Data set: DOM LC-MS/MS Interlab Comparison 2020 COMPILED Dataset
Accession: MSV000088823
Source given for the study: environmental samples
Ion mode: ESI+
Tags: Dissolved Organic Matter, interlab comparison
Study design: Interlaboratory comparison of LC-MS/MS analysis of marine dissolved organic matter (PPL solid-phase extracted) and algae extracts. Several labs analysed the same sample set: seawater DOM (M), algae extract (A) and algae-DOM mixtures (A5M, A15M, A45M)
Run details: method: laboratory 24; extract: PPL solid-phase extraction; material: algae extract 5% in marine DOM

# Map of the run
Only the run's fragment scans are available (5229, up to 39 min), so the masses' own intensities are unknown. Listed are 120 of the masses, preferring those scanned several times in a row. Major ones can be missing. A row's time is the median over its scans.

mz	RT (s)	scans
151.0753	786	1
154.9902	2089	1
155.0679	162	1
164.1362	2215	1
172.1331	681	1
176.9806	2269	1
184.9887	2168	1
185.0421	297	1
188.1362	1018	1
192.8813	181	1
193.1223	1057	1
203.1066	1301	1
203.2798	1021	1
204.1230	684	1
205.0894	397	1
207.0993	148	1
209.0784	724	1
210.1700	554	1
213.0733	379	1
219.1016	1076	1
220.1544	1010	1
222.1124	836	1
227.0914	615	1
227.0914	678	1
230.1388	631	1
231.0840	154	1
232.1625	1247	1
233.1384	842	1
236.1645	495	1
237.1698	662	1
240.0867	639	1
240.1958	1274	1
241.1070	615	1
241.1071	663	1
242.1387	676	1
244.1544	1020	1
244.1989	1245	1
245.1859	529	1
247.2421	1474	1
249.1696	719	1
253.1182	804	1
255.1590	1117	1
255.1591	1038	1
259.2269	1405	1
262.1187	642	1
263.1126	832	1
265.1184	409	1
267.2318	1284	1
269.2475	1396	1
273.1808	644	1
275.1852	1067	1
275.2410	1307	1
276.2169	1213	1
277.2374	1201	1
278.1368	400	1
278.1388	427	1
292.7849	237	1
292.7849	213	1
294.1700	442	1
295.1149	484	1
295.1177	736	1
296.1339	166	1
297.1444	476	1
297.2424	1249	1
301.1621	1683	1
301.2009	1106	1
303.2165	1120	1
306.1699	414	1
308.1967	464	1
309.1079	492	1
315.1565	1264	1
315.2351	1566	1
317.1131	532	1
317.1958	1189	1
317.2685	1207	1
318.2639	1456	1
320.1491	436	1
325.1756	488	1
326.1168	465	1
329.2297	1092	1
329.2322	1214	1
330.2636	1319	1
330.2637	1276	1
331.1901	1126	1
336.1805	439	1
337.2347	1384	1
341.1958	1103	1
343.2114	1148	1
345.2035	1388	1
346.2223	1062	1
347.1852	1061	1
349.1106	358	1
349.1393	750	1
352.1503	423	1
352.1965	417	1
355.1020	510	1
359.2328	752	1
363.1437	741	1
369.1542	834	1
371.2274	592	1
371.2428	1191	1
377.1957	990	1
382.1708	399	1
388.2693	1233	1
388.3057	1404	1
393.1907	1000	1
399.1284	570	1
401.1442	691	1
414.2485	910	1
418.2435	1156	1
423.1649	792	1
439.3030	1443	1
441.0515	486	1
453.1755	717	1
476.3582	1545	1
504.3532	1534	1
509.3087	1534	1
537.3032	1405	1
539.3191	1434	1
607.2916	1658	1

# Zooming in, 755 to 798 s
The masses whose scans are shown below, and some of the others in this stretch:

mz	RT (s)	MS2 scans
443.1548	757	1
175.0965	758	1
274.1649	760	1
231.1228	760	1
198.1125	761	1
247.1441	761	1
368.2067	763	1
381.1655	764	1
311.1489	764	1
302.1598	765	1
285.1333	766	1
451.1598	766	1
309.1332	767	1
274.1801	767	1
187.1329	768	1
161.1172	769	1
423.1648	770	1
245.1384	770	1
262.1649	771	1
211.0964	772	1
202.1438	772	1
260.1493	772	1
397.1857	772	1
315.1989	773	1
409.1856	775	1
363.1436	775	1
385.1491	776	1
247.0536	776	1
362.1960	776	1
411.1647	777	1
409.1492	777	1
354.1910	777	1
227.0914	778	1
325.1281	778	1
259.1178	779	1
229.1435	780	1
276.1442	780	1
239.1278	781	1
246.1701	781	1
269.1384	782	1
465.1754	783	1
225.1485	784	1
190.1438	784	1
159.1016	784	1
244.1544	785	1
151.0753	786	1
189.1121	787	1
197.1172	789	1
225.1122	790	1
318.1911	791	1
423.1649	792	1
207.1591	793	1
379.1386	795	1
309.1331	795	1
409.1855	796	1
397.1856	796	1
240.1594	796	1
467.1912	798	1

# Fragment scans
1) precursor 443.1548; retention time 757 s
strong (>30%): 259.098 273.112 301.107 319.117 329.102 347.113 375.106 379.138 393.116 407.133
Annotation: C20H27O11+; most likely C20H26O11 as [M+H]+. No structure assigned. Estimated probability 0.98.
Peak assignments: 407.133 = C20H23O9+ (2 H2O lost); 347.113 = C18H19O7+; 329.102 = C18H17O6+; 301.107 = C17H17O5+; 273.112 = C16H17O4+; 259.098 = C15H15O4+

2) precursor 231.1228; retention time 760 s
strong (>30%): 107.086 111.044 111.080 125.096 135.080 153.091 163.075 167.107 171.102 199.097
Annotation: C11H19O5+; most likely C11H18O5 as [M+H]+. No structure assigned. Estimated probability 0.87.
Peak assignments: 199.097 = C10H15O4+ (CH4O lost); 171.102 = C9H15O3+ (C2H4O2 lost); 167.107 = C10H15O2+ (CH2O2 + H2O lost); 163.075 = C10H11O2+; 153.091 = C9H13O2+ (C2H6O3 lost); 135.080 = C9H11O+; 125.096 = C8H13O+; 111.080 = C7H11O+; 111.044 = C6H7O2+; 107.086 = C8H11+

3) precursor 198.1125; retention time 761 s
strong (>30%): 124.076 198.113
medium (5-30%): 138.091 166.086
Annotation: C10H16NO3+; most likely C10H15NO3 as [M+H]+. No structure assigned. Estimated probability 0.73.
Peak assignments: 198.113 = precursor; 166.086 = C9H12NO2+ (CH4O lost); 138.091 = C8H12NO+ (C2H4O2 lost); 124.076 = C7H10NO+ (C3H6O2 lost)

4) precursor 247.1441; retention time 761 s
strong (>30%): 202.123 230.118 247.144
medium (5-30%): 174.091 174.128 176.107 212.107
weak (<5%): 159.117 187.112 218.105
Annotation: Ion formula C14H19N2O2+; adduct and structure open. Estimated probability 1.00.
Peak assignments: 247.144 = precursor; 230.118 = C14H16NO2+ (NH3 lost); 212.107 = C14H14NO+ (H2O + NH3 lost); 202.123 = C13H16NO+ (CH3NO lost); 187.112 = C13H15O+ (CH4N2O lost); 176.107 = C11H14NO+ (C3H5NO lost); 174.128 = C12H16N+ (C2H3NO2 lost); 174.091 = C11H12NO+ (C3H7NO lost); 159.117 = C12H15+ (C2H4N2O2 lost)

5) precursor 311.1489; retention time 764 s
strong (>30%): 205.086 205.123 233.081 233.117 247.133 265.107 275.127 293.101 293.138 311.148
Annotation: C16H23O6+; most likely C16H22O6 as [M+H]+. No structure assigned. Estimated probability 0.95.
Peak assignments: 311.148 = precursor; 293.138 = C16H21O5+ (H2O lost); 275.127 = C16H19O4+ (2 H2O lost); 265.107 = C14H17O5+ (C2H6O lost); 247.133 = C15H19O3+ (CH2O2 + H2O lost); 233.117 = C14H17O3+ (C2H6O3 lost); 233.081 = C13H13O4+; 205.123 = C13H17O2+; 205.086 = C12H13O3+

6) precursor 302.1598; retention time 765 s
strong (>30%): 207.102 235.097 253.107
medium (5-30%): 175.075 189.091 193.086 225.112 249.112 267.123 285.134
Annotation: Ion formula C14H24NO6+; adduct and structure open. Estimated probability 1.00.
Peak assignments: 285.134 = C14H21O6+ (NH3 lost); 267.123 = C14H19O5+ (H2O + NH3 lost); 253.107 = C13H17O5+; 249.112 = C14H17O4+ (2 H2O + NH3 lost); 235.097 = C13H15O4+; 225.112 = C12H17O4+ (C2H7NO2 lost); 207.102 = C12H15O3+; 193.086 = C11H13O3+; 189.091 = C12H13O2+; 175.075 = C11H11O2+

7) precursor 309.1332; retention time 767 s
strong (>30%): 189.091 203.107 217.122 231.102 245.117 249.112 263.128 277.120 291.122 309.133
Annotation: C16H21O6+; most likely C16H20O6 as [M+H]+. No structure assigned. Estimated probability 0.80.
Peak assignments: 309.133 = precursor; 291.122 = C16H19O5+ (H2O lost); 263.128 = C15H19O4+ (CH2O2 lost); 249.112 = C14H17O4+ (C2H4O2 lost); 245.117 = C15H17O3+ (CH2O2 + H2O lost); 231.102 = C14H15O3+ (C2H6O3 lost); 217.122 = C14H17O2+ (C2H4O4 lost); 203.107 = C13H15O2+; 189.091 = C12H13O2+

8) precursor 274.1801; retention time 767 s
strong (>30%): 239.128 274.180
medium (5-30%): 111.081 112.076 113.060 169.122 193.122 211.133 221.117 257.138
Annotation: Ion formula probably C17H24NO2+. Estimated probability 0.82.
Peak assignments: 274.180 = precursor; 193.122 = C12H17O2+ (C5H7N lost); 169.122 = C10H17O2+; 113.060 = C6H9O2+; 112.076 = C6H10NO+; 111.081 = C7H11O+

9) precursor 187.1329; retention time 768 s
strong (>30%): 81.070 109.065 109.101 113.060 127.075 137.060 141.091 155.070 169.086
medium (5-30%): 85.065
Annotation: C10H19O3+; most likely C10H18O3 as [M+H]+. No structure assigned. Estimated probability 0.90.
Peak assignments: 141.091 = C8H13O2+ (C2H6O lost); 127.075 = C7H11O2+ (C3H8O lost); 113.060 = C6H9O2+ (C4H10O lost); 109.101 = C8H13+ (C2H6O3 lost); 109.065 = C7H9O+; 85.065 = C5H9O+; 81.070 = C6H9+

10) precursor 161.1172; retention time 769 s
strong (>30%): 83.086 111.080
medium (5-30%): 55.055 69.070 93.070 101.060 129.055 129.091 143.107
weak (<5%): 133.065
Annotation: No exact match. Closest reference: Suberic acid, O=C(O)CCCCCCC(=O)O ([M+H-H2O]+ 157.0859), shifted by +4.0313 (+H4). Ion formula C8H17O3+. The formula is firmer than the structure.
Peak assignments: 143.107 = C8H15O2+ (H2O lost); 111.080 = C7H11O+; 93.070 = C7H9+; 83.086 = C6H11+ (C2H6O3 lost); 69.070 = C5H9+ (C3H8O3 lost); 55.055 = C4H7+

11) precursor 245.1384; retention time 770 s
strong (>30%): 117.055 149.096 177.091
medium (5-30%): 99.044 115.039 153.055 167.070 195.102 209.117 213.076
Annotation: C12H21O5+; most likely C12H20O5 as [M+H]+. No structure assigned. Estimated probability 0.86.
Peak assignments: 209.117 = C12H17O3+ (2 H2O lost); 195.102 = C11H15O3+; 177.091 = C11H13O2+; 167.070 = C9H11O3+; 149.096 = C10H13O+; 117.055 = C5H9O3+; 115.039 = C5H7O3+; 99.044 = C5H7O2+

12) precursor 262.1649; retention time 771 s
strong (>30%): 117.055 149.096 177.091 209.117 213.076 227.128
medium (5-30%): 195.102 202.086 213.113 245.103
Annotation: C12H24NO5+; most likely C12H20O5 as [M+NH4]+. No structure assigned. Estimated probability 0.98.
Peak assignments: 227.128 = C12H19O4+ (H2O + NH3 lost); 213.113 = C11H17O4+; 209.117 = C12H17O3+ (2 H2O + NH3 lost); 195.102 = C11H15O3+; 177.091 = C11H13O2+; 149.096 = C10H13O+; 117.055 = C5H9O3+

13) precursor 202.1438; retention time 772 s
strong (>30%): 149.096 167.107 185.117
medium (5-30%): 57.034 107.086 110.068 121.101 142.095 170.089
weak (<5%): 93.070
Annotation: C10H20NO3+; most likely C10H16O3 as [M+NH4]+. No structure assigned. Estimated probability 0.96. Likely class: Lactones.
Candidates for C10H16O3 [M+NH4]+, with the chance of each: CC(=O)CCCCC1CCC(=O)O1 (in silico), p=0.17; CC(=O)CCC1CC(=O)OC1(C)C, p=0.03; 6,6-dimethyl-5-(2-oxopropyl)oxan-2-one, CC(=O)CC1CCC(=O)OC1(C)C, p=0.03; not listed, p=0.77
Peak assignments: 185.117 = C10H17O3+ (NH3 lost); 167.107 = C10H15O2+ (H2O + NH3 lost); 149.096 = C10H13O+ (2 H2O + NH3 lost); 121.101 = C9H13+; 107.086 = C8H11+; 93.070 = C7H9+; 57.034 = C3H5O+

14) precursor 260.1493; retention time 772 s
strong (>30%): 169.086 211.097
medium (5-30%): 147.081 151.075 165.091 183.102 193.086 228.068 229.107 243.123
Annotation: Ion formula C12H22NO5+; adduct and structure open. Estimated probability 1.00.
Peak assignments: 243.123 = C12H19O5+ (NH3 lost); 229.107 = C11H17O5+ (CH5N lost); 211.097 = C11H15O4+; 193.086 = C11H13O3+; 183.102 = C10H15O3+ (C2H7NO2 lost); 169.086 = C9H13O3+ (C3H9NO2 lost); 165.091 = C10H13O2+; 151.075 = C9H11O2+; 147.081 = C10H11O+

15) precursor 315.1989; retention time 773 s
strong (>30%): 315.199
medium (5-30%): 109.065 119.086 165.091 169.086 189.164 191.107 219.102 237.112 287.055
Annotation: By mass alone: 169.086 C9H13O3+, 109.065 C7H9O+. Candidate ion formulas, none certain: C17H31O3S+ 0.08. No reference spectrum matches.

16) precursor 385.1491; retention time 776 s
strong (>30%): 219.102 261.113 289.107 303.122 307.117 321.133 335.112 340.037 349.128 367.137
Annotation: C18H25O9+; most likely C18H24O9 as [M+H]+. No structure assigned. Estimated probability 0.94.
Peak assignments: 349.128 = C18H21O7+ (2 H2O lost); 335.112 = C17H19O7+; 321.133 = C17H21O6+ (CH2O2 + H2O lost); 307.117 = C16H19O6+ (C2H6O3 lost); 303.122 = C17H19O5+; 289.107 = C16H17O5+; 261.113 = C15H17O4+; 219.102 = C13H15O3+

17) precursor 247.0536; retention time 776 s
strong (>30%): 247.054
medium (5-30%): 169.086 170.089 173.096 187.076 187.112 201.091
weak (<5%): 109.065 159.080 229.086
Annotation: By mass alone: 109.065 C7H9O+. No confident formula. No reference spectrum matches.

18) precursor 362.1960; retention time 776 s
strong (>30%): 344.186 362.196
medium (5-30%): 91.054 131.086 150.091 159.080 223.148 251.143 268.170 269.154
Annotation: Ion formula C20H28NO5+; adduct and structure open. Estimated probability 1.00.
Peak assignments: 362.196 = precursor; 344.186 = C20H26NO4+ (H2O lost); 269.154 = C18H21O2+ (C2H7NO3 lost); 268.170 = C18H22NO+ (C2H6O4 lost); 251.143 = C18H19O+; 223.148 = C17H19+; 159.080 = C11H11O+; 150.091 = C9H12NO+; 131.086 = C10H11+; 91.054 = C7H7+

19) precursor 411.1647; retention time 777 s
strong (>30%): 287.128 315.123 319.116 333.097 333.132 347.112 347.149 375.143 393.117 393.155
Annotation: C20H27O9+; most likely C20H26O9 as [M+H]+. No structure assigned. Estimated probability 0.96.
Peak assignments: 393.155 = C20H25O8+ (H2O lost); 375.143 = C20H23O7+ (2 H2O lost); 347.149 = C19H23O6+ (CH2O2 + H2O lost); 347.112 = C18H19O7+; 333.097 = C17H17O7+; 315.123 = C18H19O5+; 287.128 = C17H19O4+

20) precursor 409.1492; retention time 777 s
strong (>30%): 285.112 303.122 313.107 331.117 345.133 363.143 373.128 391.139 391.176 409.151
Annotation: C20H25O9+; most likely C20H24O9 as [M+H]+. No structure assigned. Estimated probability 0.92.
Candidates for C20H24O9 [M+H]+, with the chance of each: Eurycomanone, C=C1C(O)C2(O)OCC34C(CC5C(C)=CC(=O)C(O)C5(C)C23)OC(=O)C(O)C14O, p=0.05; CC1C(=O)OC2C(O)C34C5CC(C(C)(C)C)C36CC(=O)OC6OC4(C(=O)O5)C12O, p=0.05; CC1=CC(=O)C(O)C2(C)C1CC1OC(=O)C(O)C3(O)C(C)C4(O)C(=O)OCC13C42, p=0.03; not listed, p=0.87
Peak assignments: 409.151 = precursor; 391.139 = C20H23O8+ (H2O lost); 373.128 = C20H21O7+ (2 H2O lost); 363.143 = C19H23O7+ (CH2O2 lost); 345.133 = C19H21O6+ (CH2O2 + H2O lost); 313.107 = C18H17O5+; 285.112 = C17H17O4+

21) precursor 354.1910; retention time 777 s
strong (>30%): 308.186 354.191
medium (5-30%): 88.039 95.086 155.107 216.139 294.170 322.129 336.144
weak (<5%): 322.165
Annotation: C18H28NO6+; most likely C18H27NO6 as [M+H]+. No structure assigned. Estimated probability 0.88.
Peak assignments: 354.191 = precursor; 322.165 = C17H24NO5+ (CH4O lost); 308.186 = C17H26NO4+ (CH2O2 lost); 294.170 = C16H24NO4+ (C2H4O2 lost); 216.139 = C14H18NO+; 155.107 = C9H15O2+; 95.086 = C7H11+; 88.039 = C3H6NO2+

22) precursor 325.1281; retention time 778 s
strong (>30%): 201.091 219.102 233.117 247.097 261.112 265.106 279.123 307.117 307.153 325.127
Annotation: Ion formula C16H21O7+; adduct and structure open. Estimated probability 1.00.
Peak assignments: 325.127 = precursor; 307.117 = C16H19O6+ (H2O lost); 279.123 = C15H19O5+ (CH2O2 lost); 265.106 = C14H17O5+ (C2H4O2 lost); 261.112 = C15H17O4+ (CH2O2 + H2O lost); 247.097 = C14H15O4+ (C2H6O3 lost); 233.117 = C14H17O3+ (C2H4O4 lost); 219.102 = C13H15O3+; 201.091 = C13H13O2+

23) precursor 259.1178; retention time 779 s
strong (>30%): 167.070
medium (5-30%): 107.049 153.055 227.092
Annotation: C12H19O6+; most likely C12H18O6 as [M+H]+. No structure assigned. Estimated probability 0.96.
Peak assignments: 227.092 = C11H15O5+ (CH4O lost); 167.070 = C9H11O3+ (C3H8O3 lost); 153.055 = C8H9O3+; 107.049 = C7H7O+

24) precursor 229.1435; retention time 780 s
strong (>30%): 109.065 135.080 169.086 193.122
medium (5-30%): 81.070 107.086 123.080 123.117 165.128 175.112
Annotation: Ion formula C12H21O4+; adduct and structure open. Estimated probability 1.00.
Peak assignments: 193.122 = C12H17O2+ (2 H2O lost); 175.112 = C12H15O+ (3 H2O lost); 169.086 = C9H13O3+ (C3H8O lost); 165.128 = C11H17O+ (CH2O2 + H2O lost); 135.080 = C9H11O+; 123.117 = C9H15+; 123.080 = C8H11O+; 109.065 = C7H9O+; 107.086 = C8H11+; 81.070 = C6H9+

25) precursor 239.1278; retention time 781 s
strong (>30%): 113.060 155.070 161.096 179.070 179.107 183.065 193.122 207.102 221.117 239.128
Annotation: Ion formula C13H19O4+; adduct and structure open. Estimated probability 1.00.
Peak assignments: 239.128 = precursor; 221.117 = C13H17O3+ (H2O lost); 207.102 = C12H15O3+ (CH4O lost); 193.122 = C12H17O2+ (CH2O2 lost); 183.065 = C9H11O4+ (C4H8 lost); 179.107 = C11H15O2+ (C2H4O2 lost); 179.070 = C10H11O3+ (C3H8O lost); 161.096 = C11H13O+ (C2H6O3 lost); 155.070 = C8H11O3+ (C5H8O lost); 113.060 = C6H9O2+

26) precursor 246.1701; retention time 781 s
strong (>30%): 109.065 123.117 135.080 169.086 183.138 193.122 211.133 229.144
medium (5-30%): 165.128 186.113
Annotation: Ion formula C12H24NO4+; adduct and structure open. Estimated probability 1.00.
Peak assignments: 229.144 = C12H21O4+ (NH3 lost); 211.133 = C12H19O3+ (H2O + NH3 lost); 193.122 = C12H17O2+ (2 H2O + NH3 lost); 186.113 = C9H16NO3+ (C3H8O lost); 183.138 = C11H19O2+ (CH5NO2 lost); 169.086 = C9H13O3+; 165.128 = C11H17O+; 135.080 = C9H11O+; 123.117 = C9H15+; 109.065 = C7H9O+

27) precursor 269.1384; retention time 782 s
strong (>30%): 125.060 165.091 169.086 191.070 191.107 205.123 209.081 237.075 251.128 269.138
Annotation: Ion formula C14H21O5+; adduct and structure open. Estimated probability 1.00.
Peak assignments: 269.138 = precursor; 251.128 = C14H19O4+ (H2O lost); 209.081 = C11H13O4+ (C3H8O lost); 205.123 = C13H17O2+ (CH2O2 + H2O lost); 191.107 = C12H15O2+ (C2H6O3 lost); 191.070 = C11H11O3+; 169.086 = C9H13O3+; 165.091 = C10H13O2+; 125.060 = C7H9O2+

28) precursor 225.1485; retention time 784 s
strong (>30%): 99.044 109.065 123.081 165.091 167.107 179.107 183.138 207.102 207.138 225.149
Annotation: Ion formula C13H21O3+; adduct and structure open. Estimated probability 1.00.
Peak assignments: 225.149 = precursor; 207.138 = C13H19O2+ (H2O lost); 183.138 = C11H19O2+ (C2H2O lost); 179.107 = C11H15O2+ (C2H6O lost); 167.107 = C10H15O2+ (C3H6O lost); 165.091 = C10H13O2+ (C3H8O lost); 123.081 = C8H11O+; 109.065 = C7H9O+; 99.044 = C5H7O2+

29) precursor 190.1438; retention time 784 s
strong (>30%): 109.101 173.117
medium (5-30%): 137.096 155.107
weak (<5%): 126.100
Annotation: Ion formula C9H20NO3+; adduct and structure open. Estimated probability 1.00.
Peak assignments: 173.117 = C9H17O3+ (NH3 lost); 155.107 = C9H15O2+ (H2O + NH3 lost); 137.096 = C9H13O+ (2 H2O + NH3 lost); 109.101 = C8H13+

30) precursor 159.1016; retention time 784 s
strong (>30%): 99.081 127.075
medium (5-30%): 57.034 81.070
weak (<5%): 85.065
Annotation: C8H15O3+; most likely C8H14O3 as [M+H]+. No structure assigned. Estimated probability 0.96.
Peak assignments: 127.075 = C7H11O2+ (CH4O lost); 99.081 = C6H11O+ (C2H4O2 lost); 85.065 = C5H9O+ (C3H6O2 lost); 81.070 = C6H9+ (C2H6O3 lost); 57.034 = C3H5O+

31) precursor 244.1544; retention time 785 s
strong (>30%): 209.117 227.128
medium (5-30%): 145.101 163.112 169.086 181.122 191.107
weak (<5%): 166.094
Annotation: Ion formula C12H22NO4+; adduct and structure open. Estimated probability 1.00.
Peak assignments: 227.128 = C12H19O4+ (NH3 lost); 209.117 = C12H17O3+ (H2O + NH3 lost); 191.107 = C12H15O2+ (2 H2O + NH3 lost); 181.122 = C11H17O2+ (CH5NO2 lost); 169.086 = C9H13O3+ (C3H9NO lost); 163.112 = C11H15O+; 145.101 = C11H13+

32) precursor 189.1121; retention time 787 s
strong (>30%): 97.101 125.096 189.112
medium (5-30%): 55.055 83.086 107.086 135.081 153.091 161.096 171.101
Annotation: C9H17O4+; most likely C9H16O4 as [M+H]+. No structure assigned. Estimated probability 0.96. Likely class: Fatty Acyls.
Candidates for C9H16O4 [M+H]+, with the chance of each: Azelaic acid, O=C(O)CCCCCCCC(=O)O, p=0.25; 3-ethylheptanedioic acid, CCC(CCCC(=O)O)CC(=O)O, p=0.03; 3,4-dimethylheptanedioic acid, CC(CCC(=O)O)C(C)CC(=O)O, p=0.03; not listed, p=0.69
Peak assignments: 189.112 = precursor; 171.101 = C9H15O3+ (H2O lost); 153.091 = C9H13O2+ (2 H2O lost); 135.081 = C9H11O+ (3 H2O lost); 125.096 = C8H13O+ (CH2O2 + H2O lost); 107.086 = C8H11+; 97.101 = C7H13+ (C2H4O4 lost); 83.086 = C6H11+; 55.055 = C4H7+

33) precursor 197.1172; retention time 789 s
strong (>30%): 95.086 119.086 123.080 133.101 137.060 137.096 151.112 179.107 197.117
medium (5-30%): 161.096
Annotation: Ion formula C11H17O3+; adduct and structure open. Estimated probability 1.00.
Peak assignments: 197.117 = precursor; 179.107 = C11H15O2+ (H2O lost); 161.096 = C11H13O+ (2 H2O lost); 151.112 = C10H15O+ (CH2O2 lost); 137.096 = C9H13O+ (C2H4O2 lost); 137.060 = C8H9O2+ (C3H8O lost); 133.101 = C10H13+ (CH2O2 + H2O lost); 123.080 = C8H11O+ (C3H6O2 lost); 119.086 = C9H11+ (C2H6O3 lost); 95.086 = C7H11+

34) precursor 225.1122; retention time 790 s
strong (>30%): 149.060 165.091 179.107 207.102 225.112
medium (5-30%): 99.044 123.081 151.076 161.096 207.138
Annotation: C12H17O4+; most likely C12H16O4 as [M+H]+. No structure assigned. Estimated probability 0.83.
Peak assignments: 225.112 = precursor; 207.102 = C12H15O3+ (H2O lost); 179.107 = C11H15O2+ (CH2O2 lost); 165.091 = C10H13O2+ (C2H4O2 lost); 161.096 = C11H13O+ (CH2O2 + H2O lost); 151.076 = C9H11O2+ (C3H6O2 lost); 149.060 = C9H9O2+ (C3H8O2 lost); 123.081 = C8H11O+; 99.044 = C5H7O2+

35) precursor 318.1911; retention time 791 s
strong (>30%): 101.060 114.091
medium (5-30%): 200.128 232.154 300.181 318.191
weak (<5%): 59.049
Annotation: C15H28NO6+; most likely C15H27NO6 as [M+H]+. No structure assigned. Estimated probability 0.99. Likely class: Fatty Acyls.
Peak assignments: 318.191 = precursor; 300.181 = C15H26NO5+ (H2O lost); 232.154 = C11H22NO4+ (C4H6O2 lost); 200.128 = C10H18NO3+; 114.091 = C6H12NO+; 101.060 = C5H9O2+; 59.049 = C3H7O+

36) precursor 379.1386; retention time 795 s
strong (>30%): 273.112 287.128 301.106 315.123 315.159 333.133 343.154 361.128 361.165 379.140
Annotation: Ion formula C19H23O8+; adduct and structure open. Estimated probability 0.99.
Peak assignments: 379.140 = precursor; 361.128 = C19H21O7+ (H2O lost); 333.133 = C18H21O6+ (CH2O2 lost); 315.123 = C18H19O5+ (CH2O2 + H2O lost); 287.128 = C17H19O4+ (C2H4O4 lost); 273.112 = C16H17O4+

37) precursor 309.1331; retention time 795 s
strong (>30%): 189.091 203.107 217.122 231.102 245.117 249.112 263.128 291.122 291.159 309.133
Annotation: C16H21O6+; most likely C16H20O6 as [M+H]+. No structure assigned. Estimated probability 0.78.
Peak assignments: 309.133 = precursor; 291.122 = C16H19O5+ (H2O lost); 263.128 = C15H19O4+ (CH2O2 lost); 249.112 = C14H17O4+ (C2H4O2 lost); 245.117 = C15H17O3+ (CH2O2 + H2O lost); 231.102 = C14H15O3+ (C2H6O3 lost); 217.122 = C14H17O2+ (C2H4O4 lost); 203.107 = C13H15O2+; 189.091 = C12H13O2+

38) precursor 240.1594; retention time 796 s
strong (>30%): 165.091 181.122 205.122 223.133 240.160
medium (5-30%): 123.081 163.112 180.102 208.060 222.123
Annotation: Ion formula C13H22NO3+; adduct and structure open. Estimated probability 1.00.
Peak assignments: 240.160 = precursor; 223.133 = C13H19O3+ (NH3 lost); 205.122 = C13H17O2+ (H2O + NH3 lost); 181.122 = C11H17O2+ (C2H5NO lost); 180.102 = C10H14NO2+ (C3H8O lost); 165.091 = C10H13O2+ (C3H9NO lost); 163.112 = C11H15O+ (C2H7NO2 lost); 123.081 = C8H11O+

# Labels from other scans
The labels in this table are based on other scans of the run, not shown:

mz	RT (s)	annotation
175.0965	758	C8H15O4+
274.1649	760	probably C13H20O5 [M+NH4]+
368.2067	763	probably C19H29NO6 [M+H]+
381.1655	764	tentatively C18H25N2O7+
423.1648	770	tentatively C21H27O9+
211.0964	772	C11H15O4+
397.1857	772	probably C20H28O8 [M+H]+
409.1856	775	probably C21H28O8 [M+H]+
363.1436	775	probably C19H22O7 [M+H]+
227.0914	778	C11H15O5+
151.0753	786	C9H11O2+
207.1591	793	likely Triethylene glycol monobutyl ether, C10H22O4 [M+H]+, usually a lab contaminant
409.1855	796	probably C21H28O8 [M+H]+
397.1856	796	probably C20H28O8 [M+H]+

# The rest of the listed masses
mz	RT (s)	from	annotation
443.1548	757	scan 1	probably C20H26O11 [M+H]+
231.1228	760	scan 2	probably C11H18O5 [M+H]+
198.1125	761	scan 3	probably C10H15NO3 [M+H]+
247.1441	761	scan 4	C14H19N2O2+
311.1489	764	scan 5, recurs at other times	probably C16H22O6 [M+H]+ (perhaps background, or a peak's tail)
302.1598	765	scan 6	C14H24NO6+
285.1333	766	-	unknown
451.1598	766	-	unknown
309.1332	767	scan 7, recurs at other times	probably C16H20O6 [M+H]+ (perhaps background, or a peak's tail)
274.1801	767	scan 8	tentatively C17H24NO2+
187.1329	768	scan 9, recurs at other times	probably C10H18O3 [M+H]+ (perhaps background, or a peak's tail)
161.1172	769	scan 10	C8H17O3+
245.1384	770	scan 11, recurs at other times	probably C12H20O5 [M+H]+ (perhaps background, or a peak's tail)
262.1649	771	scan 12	probably C12H20O5 [M+NH4]+
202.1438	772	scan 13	probably C10H16O3 [M+NH4]+
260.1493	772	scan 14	C12H22NO5+
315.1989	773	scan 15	unknown
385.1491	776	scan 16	probably C18H24O9 [M+H]+
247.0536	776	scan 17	unknown
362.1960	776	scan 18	C20H28NO5+
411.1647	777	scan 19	probably C20H26O9 [M+H]+
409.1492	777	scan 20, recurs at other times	probably C20H24O9 [M+H]+ (perhaps background, or a peak's tail)
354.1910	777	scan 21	probably C18H27NO6 [M+H]+
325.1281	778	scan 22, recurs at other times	C16H21O7+ (perhaps background, or a peak's tail)
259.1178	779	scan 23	probably C12H18O6 [M+H]+
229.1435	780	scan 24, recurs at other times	C12H21O4+ (perhaps background, or a peak's tail)
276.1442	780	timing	probably [M+NH4]+ of the molecule that gives 259.1178 (C12H18O6)
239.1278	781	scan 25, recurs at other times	C13H19O4+ (perhaps background, or a peak's tail)
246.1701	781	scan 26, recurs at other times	C12H24NO4+ (perhaps background, or a peak's tail)
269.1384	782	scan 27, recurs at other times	C14H21O5+ (perhaps background, or a peak's tail)
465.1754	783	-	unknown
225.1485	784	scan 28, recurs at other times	C13H21O3+ (perhaps background, or a peak's tail)
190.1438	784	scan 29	C9H20NO3+
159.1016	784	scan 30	probably C8H14O3 [M+H]+
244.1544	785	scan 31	C12H22NO4+
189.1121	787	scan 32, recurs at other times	probably C9H16O4 [M+H]+ (perhaps background, or a peak's tail)
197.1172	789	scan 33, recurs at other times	C11H17O3+ (perhaps background, or a peak's tail)
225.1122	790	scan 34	probably C12H16O4 [M+H]+
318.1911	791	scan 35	probably C15H27NO6 [M+H]+
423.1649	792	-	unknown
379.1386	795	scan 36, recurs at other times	C19H23O8+ (perhaps background, or a peak's tail)
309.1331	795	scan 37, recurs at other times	probably C16H20O6 [M+H]+ (perhaps background, or a peak's tail)
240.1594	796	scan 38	C13H22NO3+
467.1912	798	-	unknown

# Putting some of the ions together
- At 779 s, 2 masses probably come from one molecule, C12H18O6: 259.1178 [M+H]+ and 276.1442 [M+NH4]+.